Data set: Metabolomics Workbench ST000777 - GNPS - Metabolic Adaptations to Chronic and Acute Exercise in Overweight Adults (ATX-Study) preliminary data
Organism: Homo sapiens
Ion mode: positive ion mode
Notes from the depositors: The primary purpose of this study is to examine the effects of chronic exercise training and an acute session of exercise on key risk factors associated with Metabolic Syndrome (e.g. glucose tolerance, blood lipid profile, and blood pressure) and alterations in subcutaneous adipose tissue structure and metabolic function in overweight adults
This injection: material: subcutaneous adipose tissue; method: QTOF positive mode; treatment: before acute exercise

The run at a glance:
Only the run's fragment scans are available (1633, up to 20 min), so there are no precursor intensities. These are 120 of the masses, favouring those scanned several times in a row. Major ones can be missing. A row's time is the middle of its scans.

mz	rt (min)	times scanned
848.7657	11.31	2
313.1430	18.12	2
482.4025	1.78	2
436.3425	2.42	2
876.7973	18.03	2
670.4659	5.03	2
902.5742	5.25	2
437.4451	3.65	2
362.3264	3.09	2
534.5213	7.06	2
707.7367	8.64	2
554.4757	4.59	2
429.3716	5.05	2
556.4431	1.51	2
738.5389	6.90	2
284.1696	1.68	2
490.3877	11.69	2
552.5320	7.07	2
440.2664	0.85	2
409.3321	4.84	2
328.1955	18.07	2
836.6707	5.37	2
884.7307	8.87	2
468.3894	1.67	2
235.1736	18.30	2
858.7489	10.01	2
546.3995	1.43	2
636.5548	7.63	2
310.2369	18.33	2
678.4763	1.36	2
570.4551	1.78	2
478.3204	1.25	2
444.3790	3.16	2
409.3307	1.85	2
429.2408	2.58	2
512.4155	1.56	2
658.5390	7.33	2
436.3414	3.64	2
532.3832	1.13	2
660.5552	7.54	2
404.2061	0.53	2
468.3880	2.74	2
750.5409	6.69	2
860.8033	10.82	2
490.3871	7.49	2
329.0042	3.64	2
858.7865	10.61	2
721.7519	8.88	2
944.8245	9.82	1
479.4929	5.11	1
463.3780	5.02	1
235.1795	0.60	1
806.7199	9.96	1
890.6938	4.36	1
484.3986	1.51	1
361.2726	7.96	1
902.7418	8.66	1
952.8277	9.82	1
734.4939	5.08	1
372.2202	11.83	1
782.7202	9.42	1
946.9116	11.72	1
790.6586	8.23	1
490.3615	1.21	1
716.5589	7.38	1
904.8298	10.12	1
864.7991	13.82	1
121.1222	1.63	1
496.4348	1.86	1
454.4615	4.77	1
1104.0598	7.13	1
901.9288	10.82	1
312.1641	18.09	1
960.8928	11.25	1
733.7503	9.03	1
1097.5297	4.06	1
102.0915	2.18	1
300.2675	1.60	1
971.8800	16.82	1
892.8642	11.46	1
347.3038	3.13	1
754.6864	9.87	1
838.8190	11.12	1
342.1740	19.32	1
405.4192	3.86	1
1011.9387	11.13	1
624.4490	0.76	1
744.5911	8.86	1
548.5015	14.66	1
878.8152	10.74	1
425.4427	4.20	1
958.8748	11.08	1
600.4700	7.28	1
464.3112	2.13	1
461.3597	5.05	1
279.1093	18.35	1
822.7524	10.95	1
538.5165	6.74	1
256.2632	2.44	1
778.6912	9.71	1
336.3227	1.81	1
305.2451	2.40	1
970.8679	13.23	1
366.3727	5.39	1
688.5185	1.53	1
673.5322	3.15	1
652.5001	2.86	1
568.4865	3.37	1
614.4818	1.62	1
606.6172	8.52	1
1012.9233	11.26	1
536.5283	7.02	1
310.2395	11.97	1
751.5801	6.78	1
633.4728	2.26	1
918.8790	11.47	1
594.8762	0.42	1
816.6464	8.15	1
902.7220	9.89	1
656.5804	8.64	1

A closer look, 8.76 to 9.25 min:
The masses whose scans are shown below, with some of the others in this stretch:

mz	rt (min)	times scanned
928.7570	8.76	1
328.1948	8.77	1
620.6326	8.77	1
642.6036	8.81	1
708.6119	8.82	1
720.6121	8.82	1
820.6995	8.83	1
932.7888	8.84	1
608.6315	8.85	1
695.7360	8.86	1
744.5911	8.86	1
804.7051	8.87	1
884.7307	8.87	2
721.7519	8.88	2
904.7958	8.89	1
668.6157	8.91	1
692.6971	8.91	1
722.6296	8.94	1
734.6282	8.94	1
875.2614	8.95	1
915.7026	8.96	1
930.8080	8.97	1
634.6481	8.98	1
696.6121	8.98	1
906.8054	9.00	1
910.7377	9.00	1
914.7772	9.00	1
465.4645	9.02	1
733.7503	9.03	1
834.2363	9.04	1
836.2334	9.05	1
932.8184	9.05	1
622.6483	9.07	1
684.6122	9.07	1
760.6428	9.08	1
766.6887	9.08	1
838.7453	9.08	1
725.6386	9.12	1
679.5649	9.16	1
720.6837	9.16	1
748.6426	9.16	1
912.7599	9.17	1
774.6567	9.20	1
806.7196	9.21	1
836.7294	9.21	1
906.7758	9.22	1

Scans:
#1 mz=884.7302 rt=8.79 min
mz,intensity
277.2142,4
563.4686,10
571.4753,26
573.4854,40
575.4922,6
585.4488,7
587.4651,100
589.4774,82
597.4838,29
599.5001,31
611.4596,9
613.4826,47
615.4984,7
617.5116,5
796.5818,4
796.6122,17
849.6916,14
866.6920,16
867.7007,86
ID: Likely formula C55H94O7 ([M+NH4]+, ion C55H98NO7+).
Peaks:
  563.4686 = C35H63O5+
  571.4753 = C37H63O4+
  573.4854 = C37H65O4+
  585.4488 = C37H61O5+
  587.4651 = C37H63O5+
  599.5001 = C39H67O4+
  613.4826 = C39H65O5+
  615.4984 = C39H67O5+
  617.5116 = C39H69O5+
  849.6916 = C55H93O6+ loss of H2O + NH3

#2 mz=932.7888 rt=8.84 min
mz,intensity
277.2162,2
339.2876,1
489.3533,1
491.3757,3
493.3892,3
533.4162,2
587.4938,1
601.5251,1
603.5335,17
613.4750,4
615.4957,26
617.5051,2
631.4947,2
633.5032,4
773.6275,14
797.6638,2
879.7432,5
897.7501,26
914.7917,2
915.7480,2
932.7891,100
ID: Best ion formula, uncertain: C57H106NO8+.
Peaks:
  277.2162 = C18H29O2+
  339.2876 = C21H39O3+
  489.3533 = C37H45+
  493.3892 = C30H53O5+
  603.5335 = C39H71O4+
  615.4957 = C39H67O5+
  631.4947 = C39H67O6+
  773.6275 = C48H85O7+ loss of C9H21NO
  879.7432 = C57H99O6+ loss of 2 H2O + NH3
  897.7501 = C57H101O7+ loss of H2O + NH3
  932.7891 = precursor

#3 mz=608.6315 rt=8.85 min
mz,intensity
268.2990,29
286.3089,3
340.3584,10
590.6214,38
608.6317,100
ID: Likely formula C40H81NO2 ([M+H]+, ion C40H82NO2+). Class: Fatty Acyls.
Peaks:
  268.2990 = C18H38N+
  286.3089 = C18H40NO+
  340.3584 = C22H46NO+
  590.6214 = C40H80NO+ loss of H2O
  608.6317 = precursor

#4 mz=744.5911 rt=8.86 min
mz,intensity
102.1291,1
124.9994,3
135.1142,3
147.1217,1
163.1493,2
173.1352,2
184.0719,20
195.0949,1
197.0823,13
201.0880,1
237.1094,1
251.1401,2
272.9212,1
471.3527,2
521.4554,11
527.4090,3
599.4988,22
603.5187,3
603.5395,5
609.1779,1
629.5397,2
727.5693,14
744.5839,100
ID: Lipid: PC O-34:2 (C42H82NO7P, [M+H]+). Sum composition; the individual chains are not resolved.
Peaks:
  124.9994 = C2H6O4P+
  201.0880 = C6H18O5P+
  251.1401 = C11H24O4P+
  521.4554 = C33H61O4+
  527.4090 = C27H60O7P+
  744.5839 = precursor

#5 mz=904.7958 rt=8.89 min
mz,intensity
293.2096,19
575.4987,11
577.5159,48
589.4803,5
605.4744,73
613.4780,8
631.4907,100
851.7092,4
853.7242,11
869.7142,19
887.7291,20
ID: Best ion formula, uncertain: C56H106NO7+.

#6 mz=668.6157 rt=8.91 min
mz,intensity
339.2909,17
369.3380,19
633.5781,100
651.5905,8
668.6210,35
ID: Likely formula C41H78O5 ([M+NH4]+, ion C41H82NO5+). Class: Glycerolipids.
Peaks:
  339.2909 = C21H39O3+
  369.3380 = C23H45O3+
  633.5781 = C41H77O4+ loss of H2O + NH3
  651.5905 = C41H79O5+ loss of NH3
  668.6210 = precursor

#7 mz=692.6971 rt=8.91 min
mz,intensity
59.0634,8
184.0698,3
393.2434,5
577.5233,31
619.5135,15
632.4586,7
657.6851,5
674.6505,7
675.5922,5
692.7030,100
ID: Likely inorganic or metal-containing ion.

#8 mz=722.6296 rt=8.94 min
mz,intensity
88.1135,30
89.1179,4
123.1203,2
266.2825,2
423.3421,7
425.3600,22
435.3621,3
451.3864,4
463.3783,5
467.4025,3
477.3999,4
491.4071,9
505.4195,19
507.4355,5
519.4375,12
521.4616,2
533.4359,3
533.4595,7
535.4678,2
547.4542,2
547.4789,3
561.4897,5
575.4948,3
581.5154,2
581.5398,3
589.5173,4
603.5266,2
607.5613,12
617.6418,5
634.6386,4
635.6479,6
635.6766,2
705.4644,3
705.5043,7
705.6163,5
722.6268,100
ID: Best ion formula, uncertain: C44H84NO6+.

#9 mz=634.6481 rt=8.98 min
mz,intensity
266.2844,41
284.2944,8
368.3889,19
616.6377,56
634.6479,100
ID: Ion formula C42H84NO2+; adduct and structure open.
Peaks:
  266.2844 = C18H36N+
  284.2944 = C18H38NO+
  368.3889 = C24H50NO+
  616.6377 = C42H82NO+ loss of H2O
  634.6479 = precursor

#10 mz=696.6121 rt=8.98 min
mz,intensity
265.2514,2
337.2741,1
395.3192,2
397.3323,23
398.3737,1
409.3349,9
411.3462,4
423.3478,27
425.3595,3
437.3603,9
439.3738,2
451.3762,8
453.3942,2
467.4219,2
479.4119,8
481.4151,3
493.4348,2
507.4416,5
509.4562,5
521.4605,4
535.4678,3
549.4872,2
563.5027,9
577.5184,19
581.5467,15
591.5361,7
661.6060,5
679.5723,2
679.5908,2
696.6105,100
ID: [M+NH4]+ of TG 39:1, C42H78O6 (rule-based lipid annotation). Only the total of carbons and double bonds is known.
Peaks:
  265.2514 = C18H33O+
  337.2741 = C21H37O3+
  397.3323 = C24H45O4+
  411.3462 = C25H47O4+
  423.3478 = C26H47O4+
  437.3603 = C27H49O4+
  451.3762 = C28H51O4+
  453.3942 = C28H53O4+
  479.4119 = C30H55O4+
  507.4416 = C32H59O4+ loss of C10H23NO2
  509.4562 = C32H61O4+ loss of C10H21NO2
  549.4872 = C35H65O4+ loss of C7H17NO2
  563.5027 = C36H67O4+ loss of C6H15NO2
  577.5184 = C37H69O4+ loss of C5H13NO2
  591.5361 = C38H71O4+ loss of C4H11NO2
  679.5908 = C42H79O6+ loss of NH3
  696.6105 = precursor

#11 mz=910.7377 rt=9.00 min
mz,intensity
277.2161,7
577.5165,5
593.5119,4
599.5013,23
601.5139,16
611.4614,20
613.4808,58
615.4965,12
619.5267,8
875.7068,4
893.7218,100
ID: Best ion formula, uncertain: C55H101NNaO7+. Another ion of the same compound would help confirm this.
Peaks:
  277.2161 = C18H29O2+
  601.5139 = C37H70NaO4+
  611.4614 = C37H64NaO5+
  893.7218 = C55H98NaO7+ loss of NH3

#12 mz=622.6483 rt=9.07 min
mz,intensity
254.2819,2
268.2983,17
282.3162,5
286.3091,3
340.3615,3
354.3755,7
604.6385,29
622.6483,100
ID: Likely formula C41H83NO2 ([M+H]+, ion C41H84NO2+). Class: Fatty Acyls.
Chance of each structure for C41H83NO2 [M+H]+:
  CCCCCCCCCCCCCCCCCCCCCCC(=O)NC(C)C(O)CCCCCCCCCCCCCCC (in silico), p=0.19
  other, p=0.81
Peaks:
  268.2983 = C18H38N+
  282.3162 = C19H40N+
  286.3091 = C18H40NO+
  604.6385 = C41H82NO+ loss of H2O
  622.6483 = precursor

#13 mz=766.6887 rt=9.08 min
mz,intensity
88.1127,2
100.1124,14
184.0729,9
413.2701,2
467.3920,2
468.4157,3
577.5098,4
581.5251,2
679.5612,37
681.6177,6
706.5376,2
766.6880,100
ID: Best ion formula, uncertain: C47H92NO6+. The call may need more than this one scan.

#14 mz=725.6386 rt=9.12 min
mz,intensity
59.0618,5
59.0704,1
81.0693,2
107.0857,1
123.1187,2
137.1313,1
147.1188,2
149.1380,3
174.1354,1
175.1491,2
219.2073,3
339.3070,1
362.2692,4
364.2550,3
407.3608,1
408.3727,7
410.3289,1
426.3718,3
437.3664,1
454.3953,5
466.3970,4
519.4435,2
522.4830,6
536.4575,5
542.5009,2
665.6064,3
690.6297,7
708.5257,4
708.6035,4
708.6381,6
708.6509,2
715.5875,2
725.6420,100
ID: Ion formula C43H85N2O6+; adduct and structure open. Another ion of the same compound would help confirm this.
Peaks:
  81.0693 = C6H9+
  107.0857 = C8H11+
  175.1491 = C13H19+
  219.2073 = C11H27N2O2+
  362.2692 = C22H36NO3+
  407.3608 = C25H47N2O2+
  410.3289 = C24H44NO4+
  536.4575 = C32H60N2O4+•
  665.6064 = C42H81O5+ loss of CH4N2O
  690.6297 = C43H82N2O4+•
  725.6420 = precursor

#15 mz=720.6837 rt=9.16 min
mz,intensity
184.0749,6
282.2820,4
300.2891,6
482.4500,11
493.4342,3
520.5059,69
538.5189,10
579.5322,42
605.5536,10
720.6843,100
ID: Candidate ion formulas, none certain: C46H90NO4+, score 0.80. Under C46H90NO4+: peaks explained: 605.5536 C39H73O4+, 579.5322 C37H71O4+, 538.5189 C34H68NO3+, 520.5059 C34H66NO2+, 300.2891 C18H38NO2+.

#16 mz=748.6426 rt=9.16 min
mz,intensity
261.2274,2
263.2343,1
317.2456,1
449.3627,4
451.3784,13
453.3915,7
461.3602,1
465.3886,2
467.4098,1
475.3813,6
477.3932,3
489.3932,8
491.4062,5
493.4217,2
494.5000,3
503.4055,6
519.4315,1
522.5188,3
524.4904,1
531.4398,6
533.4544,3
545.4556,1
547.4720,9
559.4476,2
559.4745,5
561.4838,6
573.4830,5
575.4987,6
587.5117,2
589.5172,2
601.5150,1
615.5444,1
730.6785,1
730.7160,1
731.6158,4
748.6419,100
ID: Level 3: TG 43:3 | C46H82O6 | [M+NH4]+. Only the total of carbons and double bonds is known.
Peaks:
  317.2456 = C21H33O2+
  449.3627 = C28H49O4+
  451.3784 = C28H51O4+
  453.3915 = C28H53O4+
  461.3602 = C29H49O4+
  467.4098 = C29H55O4+
  475.3813 = C30H51O4+
  477.3932 = C30H53O4+
  489.3932 = C31H53O4+
  522.5188 = C38H66+•
  531.4398 = C34H59O4+
  533.4544 = C34H61O4+
  545.4556 = C35H61O4+
  547.4720 = C35H63O4+
  559.4745 = C36H63O4+ loss of C10H23NO2
  589.5172 = C38H69O4+ loss of C8H17NO2
  731.6158 = C46H83O6+ loss of NH3
  748.6419 = precursor

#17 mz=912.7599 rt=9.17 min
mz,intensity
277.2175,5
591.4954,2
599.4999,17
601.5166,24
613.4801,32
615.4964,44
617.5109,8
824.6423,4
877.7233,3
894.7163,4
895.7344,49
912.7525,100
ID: Tentative: TG 54:6;O (C57H98O7, [M+NH4]+).
Peaks:
  277.2175 = C18H29O2+
  601.5166 = C39H69O4+
  613.4801 = C39H65O5+
  615.4964 = C39H67O5+
  895.7344 = C57H99O7+ loss of NH3

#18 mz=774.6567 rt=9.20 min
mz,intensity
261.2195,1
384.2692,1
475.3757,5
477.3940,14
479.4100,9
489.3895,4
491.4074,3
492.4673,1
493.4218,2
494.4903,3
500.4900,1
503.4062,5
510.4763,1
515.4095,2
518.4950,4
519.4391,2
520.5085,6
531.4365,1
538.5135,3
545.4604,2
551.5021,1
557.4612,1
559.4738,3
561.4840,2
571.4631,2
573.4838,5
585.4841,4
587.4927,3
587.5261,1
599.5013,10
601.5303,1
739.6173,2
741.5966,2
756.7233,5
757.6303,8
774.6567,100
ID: Ion formula C48H88NO6+; adduct and structure open. Class: Glycerolipids.
Peaks:
  384.2692 = C28H34N+
  475.3757 = C30H51O4+
  477.3940 = C30H53O4+
  479.4100 = C30H55O4+
  491.4074 = C31H55O4+
  494.4903 = C32H64NO2+
  515.4095 = C33H55O4+
  518.4950 = C34H64NO2+
  519.4391 = C33H59O4+
  520.5085 = C34H66NO2+
  538.5135 = C38H66O+•
  551.5021 = C35H67O4+
  559.4738 = C36H63O4+
  571.4631 = C36H61NO4+•
  587.4927 = C37H65NO4+•
  587.5261 = C35H71O6+ loss of C13H17N
  599.5013 = C39H67O4+ loss of C9H21NO2
  757.6303 = C48H85O6+ loss of NH3
  774.6567 = precursor

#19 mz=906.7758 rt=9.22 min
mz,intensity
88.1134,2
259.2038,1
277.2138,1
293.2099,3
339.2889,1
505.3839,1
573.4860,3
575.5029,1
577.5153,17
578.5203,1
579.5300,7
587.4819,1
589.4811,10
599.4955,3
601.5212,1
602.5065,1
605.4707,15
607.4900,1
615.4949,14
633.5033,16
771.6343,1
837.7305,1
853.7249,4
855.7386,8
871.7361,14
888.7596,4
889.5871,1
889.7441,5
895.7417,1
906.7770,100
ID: Ion formula C55H104NO8+; adduct and structure open. A better scan would help confirm this.

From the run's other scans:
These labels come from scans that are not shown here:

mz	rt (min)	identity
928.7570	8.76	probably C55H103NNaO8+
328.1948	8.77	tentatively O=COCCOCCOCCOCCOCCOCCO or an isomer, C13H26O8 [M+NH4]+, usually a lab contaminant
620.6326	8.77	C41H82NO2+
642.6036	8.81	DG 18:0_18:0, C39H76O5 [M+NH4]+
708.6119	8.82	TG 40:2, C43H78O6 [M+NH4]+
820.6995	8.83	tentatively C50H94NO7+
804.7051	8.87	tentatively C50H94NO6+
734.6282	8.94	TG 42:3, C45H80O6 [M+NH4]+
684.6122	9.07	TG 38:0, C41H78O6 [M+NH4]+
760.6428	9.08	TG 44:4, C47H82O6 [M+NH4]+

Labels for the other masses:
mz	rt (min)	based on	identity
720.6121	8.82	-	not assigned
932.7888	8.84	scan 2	tentatively C57H106NO8+
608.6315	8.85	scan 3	probably C40H81NO2 [M+H]+
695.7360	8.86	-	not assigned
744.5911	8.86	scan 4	PC O-34:2, C42H82NO7P [M+H]+
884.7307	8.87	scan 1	probably C55H94O7 [M+NH4]+
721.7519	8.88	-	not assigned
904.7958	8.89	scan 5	tentatively C56H106NO7+
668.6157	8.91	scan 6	probably C41H78O5 [M+NH4]+
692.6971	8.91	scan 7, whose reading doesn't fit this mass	not assigned
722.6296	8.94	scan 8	tentatively C44H84NO6+
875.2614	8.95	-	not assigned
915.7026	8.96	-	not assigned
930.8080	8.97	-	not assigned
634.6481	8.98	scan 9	C42H84NO2+
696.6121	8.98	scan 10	TG 39:1, C42H78O6 [M+NH4]+
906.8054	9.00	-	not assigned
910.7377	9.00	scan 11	tentatively C55H101NNaO7+
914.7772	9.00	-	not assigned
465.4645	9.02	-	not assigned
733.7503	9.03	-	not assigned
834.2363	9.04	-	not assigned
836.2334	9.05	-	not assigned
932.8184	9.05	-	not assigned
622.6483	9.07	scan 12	probably C41H83NO2 [M+H]+
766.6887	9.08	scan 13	tentatively C47H92NO6+
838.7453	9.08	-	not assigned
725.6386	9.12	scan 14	probably C43H85N2O6+
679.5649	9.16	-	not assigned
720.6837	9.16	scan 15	not assigned
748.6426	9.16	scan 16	TG 43:3, C46H82O6 [M+NH4]+
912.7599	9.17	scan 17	tentatively TG 54:6;O or an isomer, C57H98O7 [M+NH4]+
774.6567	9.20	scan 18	C48H88NO6+
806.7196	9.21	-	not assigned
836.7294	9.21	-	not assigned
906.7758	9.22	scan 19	probably C55H104NO8+